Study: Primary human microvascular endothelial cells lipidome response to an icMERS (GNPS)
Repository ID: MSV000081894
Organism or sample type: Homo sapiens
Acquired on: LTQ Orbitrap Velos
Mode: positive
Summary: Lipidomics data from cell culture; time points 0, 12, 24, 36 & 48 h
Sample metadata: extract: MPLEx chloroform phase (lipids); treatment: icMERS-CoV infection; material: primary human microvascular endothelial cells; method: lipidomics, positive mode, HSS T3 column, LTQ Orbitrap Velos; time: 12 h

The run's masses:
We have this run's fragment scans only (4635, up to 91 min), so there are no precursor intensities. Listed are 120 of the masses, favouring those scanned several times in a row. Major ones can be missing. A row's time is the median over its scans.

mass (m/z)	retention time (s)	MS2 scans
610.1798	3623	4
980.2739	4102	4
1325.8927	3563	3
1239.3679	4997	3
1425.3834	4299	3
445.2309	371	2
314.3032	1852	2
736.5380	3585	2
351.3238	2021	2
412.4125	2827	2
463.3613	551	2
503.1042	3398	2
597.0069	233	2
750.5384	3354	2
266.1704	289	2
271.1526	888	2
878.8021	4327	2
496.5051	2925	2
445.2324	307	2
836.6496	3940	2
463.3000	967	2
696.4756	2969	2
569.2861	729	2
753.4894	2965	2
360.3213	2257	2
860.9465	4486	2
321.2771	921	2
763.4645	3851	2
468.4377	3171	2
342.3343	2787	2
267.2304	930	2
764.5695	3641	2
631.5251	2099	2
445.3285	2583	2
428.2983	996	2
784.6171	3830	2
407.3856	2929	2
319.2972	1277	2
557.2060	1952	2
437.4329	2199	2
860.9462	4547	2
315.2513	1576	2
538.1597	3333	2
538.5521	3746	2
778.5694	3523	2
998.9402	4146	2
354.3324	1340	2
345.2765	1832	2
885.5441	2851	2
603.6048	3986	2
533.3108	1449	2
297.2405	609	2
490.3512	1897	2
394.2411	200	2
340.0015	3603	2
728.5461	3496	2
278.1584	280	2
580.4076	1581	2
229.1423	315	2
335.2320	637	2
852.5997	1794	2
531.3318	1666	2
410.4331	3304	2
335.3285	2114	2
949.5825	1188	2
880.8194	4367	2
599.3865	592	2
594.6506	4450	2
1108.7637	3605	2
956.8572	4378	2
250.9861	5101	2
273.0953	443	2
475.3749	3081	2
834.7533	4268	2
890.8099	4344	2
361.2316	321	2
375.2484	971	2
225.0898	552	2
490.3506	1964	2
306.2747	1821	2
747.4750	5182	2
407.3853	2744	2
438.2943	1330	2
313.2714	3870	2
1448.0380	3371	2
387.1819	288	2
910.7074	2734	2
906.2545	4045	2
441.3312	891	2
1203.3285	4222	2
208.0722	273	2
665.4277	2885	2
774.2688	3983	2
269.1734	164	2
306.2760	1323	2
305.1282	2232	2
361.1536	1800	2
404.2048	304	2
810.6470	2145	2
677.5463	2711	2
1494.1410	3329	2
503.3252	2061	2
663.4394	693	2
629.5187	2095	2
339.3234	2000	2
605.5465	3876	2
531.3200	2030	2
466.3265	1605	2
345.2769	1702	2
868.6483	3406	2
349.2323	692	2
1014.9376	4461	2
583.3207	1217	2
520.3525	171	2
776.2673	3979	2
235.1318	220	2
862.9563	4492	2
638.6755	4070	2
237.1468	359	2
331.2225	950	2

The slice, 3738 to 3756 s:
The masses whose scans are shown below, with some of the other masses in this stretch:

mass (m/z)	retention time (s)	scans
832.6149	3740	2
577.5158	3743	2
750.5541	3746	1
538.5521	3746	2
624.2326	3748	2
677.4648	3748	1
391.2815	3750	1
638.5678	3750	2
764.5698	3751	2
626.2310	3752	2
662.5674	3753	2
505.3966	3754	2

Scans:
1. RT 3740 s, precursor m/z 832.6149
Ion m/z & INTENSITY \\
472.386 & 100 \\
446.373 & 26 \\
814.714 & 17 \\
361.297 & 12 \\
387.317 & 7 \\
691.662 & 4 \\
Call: Composition C49H87NO7P+; not identified further. This scan alone may not settle the call.

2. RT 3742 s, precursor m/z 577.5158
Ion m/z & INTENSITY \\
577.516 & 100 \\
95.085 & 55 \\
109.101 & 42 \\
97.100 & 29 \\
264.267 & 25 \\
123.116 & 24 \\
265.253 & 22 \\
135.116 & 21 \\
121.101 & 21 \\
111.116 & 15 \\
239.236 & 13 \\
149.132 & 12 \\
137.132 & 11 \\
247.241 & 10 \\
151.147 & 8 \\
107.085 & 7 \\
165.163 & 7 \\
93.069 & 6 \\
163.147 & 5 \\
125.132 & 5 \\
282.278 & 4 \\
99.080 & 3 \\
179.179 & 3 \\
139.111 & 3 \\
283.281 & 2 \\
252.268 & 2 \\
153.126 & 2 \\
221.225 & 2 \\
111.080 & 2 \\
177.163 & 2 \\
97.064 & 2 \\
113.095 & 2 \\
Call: Composition C37H69O4+; not identified further. Estimated probability 1.00. Class: Glycerolipids.
Annotated peaks:
  m/z 577.516 precursor
  m/z 247.241 C18H31+
  m/z 239.236 C16H31O+
  m/z 179.179 C13H23+
  m/z 165.163 C12H21+
  m/z 163.147 C12H19+
  m/z 153.126 C10H17O+
  m/z 151.147 C11H19+
  m/z 149.132 C11H17+
  m/z 139.111 C9H15O+
  m/z 137.132 C10H17+
  m/z 135.116 C10H15+
  m/z 125.132 C9H17+
  m/z 123.116 C9H15+
  m/z 121.101 C9H13+
  m/z 111.116 C8H15+
  m/z 109.101 C8H13+
  m/z 107.085 C8H11+
  m/z 99.080 C6H11O+
  m/z 97.100 C7H13+
  m/z 95.085 C7H11+
  m/z 93.069 C7H9+

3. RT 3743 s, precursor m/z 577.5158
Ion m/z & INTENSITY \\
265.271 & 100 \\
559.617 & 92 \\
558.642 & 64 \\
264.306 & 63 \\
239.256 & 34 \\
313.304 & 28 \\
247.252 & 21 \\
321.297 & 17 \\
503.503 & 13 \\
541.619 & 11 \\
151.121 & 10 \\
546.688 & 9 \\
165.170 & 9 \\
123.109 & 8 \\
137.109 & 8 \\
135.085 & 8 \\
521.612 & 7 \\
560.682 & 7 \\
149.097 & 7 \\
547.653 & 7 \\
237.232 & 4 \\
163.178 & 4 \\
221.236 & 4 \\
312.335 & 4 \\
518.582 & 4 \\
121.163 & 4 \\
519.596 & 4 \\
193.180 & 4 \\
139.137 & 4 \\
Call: Composition C37H69O4+; not identified further. This scan alone may not settle the call.

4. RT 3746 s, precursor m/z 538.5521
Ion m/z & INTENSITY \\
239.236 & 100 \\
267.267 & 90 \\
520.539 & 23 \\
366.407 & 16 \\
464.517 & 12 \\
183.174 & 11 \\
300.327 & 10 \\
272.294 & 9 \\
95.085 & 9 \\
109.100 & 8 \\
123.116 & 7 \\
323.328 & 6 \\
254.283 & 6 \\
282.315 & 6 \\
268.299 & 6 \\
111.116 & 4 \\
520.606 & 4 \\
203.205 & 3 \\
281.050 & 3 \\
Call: C35H72NO2+; most likely C35H71NO2 as [M+H]+. No structure assigned. Estimated probability 0.75.
Annotated peaks:
  m/z 464.517 C32H66N+ (C3H6O2 lost)
  m/z 366.407 C25H52N+
  m/z 323.328 C22H43O+
  m/z 282.315 C19H40N+
  m/z 272.294 C17H38NO+
  m/z 268.299 C18H38N+
  m/z 267.267 C18H35O+
  m/z 254.283 C17H36N+
  m/z 239.236 C16H31O+
  m/z 183.174 C12H23O+
  m/z 123.116 C9H15+
  m/z 111.116 C8H15+
  m/z 109.100 C8H13+
  m/z 95.085 C7H11+

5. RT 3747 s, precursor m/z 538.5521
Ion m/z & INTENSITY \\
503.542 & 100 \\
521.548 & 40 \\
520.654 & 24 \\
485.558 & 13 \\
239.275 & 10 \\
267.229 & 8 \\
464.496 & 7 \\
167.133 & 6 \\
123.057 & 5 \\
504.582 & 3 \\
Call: Best ion formula, uncertain: C35H72NO2+. Estimated probability 0.79.

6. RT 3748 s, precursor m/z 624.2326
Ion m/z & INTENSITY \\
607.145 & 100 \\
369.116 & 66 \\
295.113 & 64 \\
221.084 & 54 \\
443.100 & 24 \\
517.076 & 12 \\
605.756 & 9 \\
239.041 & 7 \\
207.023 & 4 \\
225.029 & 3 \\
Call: Likely siloxane background ion. This scan alone may not settle the call. Estimated probability 0.93.

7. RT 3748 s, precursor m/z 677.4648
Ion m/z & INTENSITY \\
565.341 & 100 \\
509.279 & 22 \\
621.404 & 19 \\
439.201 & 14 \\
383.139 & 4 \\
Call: Best ion formula, uncertain: C43H66O4P+. Estimated probability 0.52.
Annotated peaks:
  m/z 621.404 C39H58O4P+ (C4H8 lost)
  m/z 565.341 C35H50O4P+
  m/z 509.279 C31H42O4P+
  m/z 439.201 C26H32O4P+
  m/z 383.139 C22H24O4P+

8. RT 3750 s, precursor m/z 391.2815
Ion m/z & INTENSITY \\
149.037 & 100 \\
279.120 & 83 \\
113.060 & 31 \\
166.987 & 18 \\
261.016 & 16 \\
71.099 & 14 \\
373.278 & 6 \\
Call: C24H39O4+; most likely C24H38O4 as [M+H]+. No structure assigned. Estimated probability 0.74.
Annotated peaks:
  m/z 113.060 C6H9O2+

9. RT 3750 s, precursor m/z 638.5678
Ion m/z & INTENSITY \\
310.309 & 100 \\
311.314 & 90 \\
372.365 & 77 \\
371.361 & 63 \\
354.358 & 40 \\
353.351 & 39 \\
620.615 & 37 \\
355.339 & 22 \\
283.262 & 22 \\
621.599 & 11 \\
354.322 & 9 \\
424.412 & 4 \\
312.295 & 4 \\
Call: Best ion formula, uncertain: C39H76NO5+.

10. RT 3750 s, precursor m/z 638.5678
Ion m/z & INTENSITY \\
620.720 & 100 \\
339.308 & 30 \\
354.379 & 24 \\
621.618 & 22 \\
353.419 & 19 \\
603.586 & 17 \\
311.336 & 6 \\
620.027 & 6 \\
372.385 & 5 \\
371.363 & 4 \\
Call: Best ion formula, uncertain: C39H76NO5+. This scan alone may not settle the call. Much of the strong signal is not assigned to this ion.

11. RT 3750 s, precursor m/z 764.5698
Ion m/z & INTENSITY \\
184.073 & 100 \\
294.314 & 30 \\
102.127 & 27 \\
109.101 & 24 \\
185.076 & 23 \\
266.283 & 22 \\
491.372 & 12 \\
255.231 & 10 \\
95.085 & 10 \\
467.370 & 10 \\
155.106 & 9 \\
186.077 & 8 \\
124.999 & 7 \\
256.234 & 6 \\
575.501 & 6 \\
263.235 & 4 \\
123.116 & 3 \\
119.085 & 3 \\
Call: By mass alone: 155.106 C9H15O2+, 109.101 C8H13+, 102.127 C6H16N+, 95.085 C7H11+. No formula scored well. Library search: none.

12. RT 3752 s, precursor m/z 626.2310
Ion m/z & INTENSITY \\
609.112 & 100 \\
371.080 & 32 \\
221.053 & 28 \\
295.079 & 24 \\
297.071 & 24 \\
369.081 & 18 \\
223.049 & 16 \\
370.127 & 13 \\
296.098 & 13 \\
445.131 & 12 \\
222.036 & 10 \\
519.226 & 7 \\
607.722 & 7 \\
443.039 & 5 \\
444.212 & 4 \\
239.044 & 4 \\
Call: Likely siloxane background ion. This scan alone may not settle the call. Estimated probability 0.93.

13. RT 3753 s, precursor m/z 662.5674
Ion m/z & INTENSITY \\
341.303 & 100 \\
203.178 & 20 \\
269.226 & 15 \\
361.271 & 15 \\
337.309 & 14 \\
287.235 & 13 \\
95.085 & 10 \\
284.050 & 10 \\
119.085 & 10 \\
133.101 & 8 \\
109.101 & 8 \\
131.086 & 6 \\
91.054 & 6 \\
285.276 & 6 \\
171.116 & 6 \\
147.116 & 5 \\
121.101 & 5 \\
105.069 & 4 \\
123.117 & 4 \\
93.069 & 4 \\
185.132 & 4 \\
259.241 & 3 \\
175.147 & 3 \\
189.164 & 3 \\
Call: Tentative: DG 18:0_20:4 (C41H72O5, [M+NH4]+). Double-bond positions are not determined. Belongs to diacylglycerol.
Annotated peaks:
  m/z 361.271 C23H37O3+
  m/z 341.303 C21H41O3+
  m/z 287.235 C20H31O+
  m/z 269.226 C20H29+
  m/z 259.241 C19H31+
  m/z 203.178 C15H23+
  m/z 185.132 C14H17+
  m/z 175.147 C13H19+
  m/z 171.116 C13H15+
  m/z 147.116 C11H15+
  m/z 133.101 C10H13+
  m/z 131.086 C10H11+
  m/z 123.117 C9H15+
  m/z 121.101 C9H13+
  m/z 119.085 C9H11+
  m/z 109.101 C8H13+
  m/z 105.069 C8H9+
  m/z 95.085 C7H11+
  m/z 93.069 C7H9+
  m/z 91.054 C7H7+

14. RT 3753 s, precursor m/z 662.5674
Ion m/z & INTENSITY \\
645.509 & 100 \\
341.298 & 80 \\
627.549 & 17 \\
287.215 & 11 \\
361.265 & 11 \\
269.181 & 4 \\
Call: Best ion formula, uncertain: C41H76NO5+. Much of the strong signal is not assigned to this ion.

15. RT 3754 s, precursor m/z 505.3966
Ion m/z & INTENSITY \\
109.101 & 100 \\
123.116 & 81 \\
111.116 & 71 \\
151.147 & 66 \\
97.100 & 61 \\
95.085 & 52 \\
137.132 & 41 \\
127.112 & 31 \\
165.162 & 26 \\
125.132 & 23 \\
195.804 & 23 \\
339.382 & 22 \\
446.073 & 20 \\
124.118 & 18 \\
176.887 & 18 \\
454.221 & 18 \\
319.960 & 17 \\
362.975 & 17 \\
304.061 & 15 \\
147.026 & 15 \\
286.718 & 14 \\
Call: By mass alone: 151.147 C11H19+, 137.132 C10H17+, 127.112 C8H15O+, 125.132 C9H17+, 123.116 C9H15+, 111.116 C8H15+, 109.101 C8H13+, 97.100 C7H13+, 95.085 C7H11+. No formula scored well. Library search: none.

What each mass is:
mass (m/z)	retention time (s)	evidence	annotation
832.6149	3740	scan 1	probably C49H87NO7P+
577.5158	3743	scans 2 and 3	C37H69O4+
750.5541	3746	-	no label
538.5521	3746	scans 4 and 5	probably C35H71NO2 [M+H]+
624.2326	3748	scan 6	probably a siloxane background ion
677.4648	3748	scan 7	tentatively C43H66O4P+
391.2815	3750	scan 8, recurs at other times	probably C24H38O4 [M+H]+ (perhaps background, or a peak's tail)
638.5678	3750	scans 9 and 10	tentatively C39H76NO5+
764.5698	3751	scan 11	no label
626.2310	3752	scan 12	probably a siloxane background ion
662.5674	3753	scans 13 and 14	tentatively DG 18:0_20:4 or an isomer, C41H72O5 [M+NH4]+
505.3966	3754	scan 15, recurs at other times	no label (perhaps background, or a peak's tail)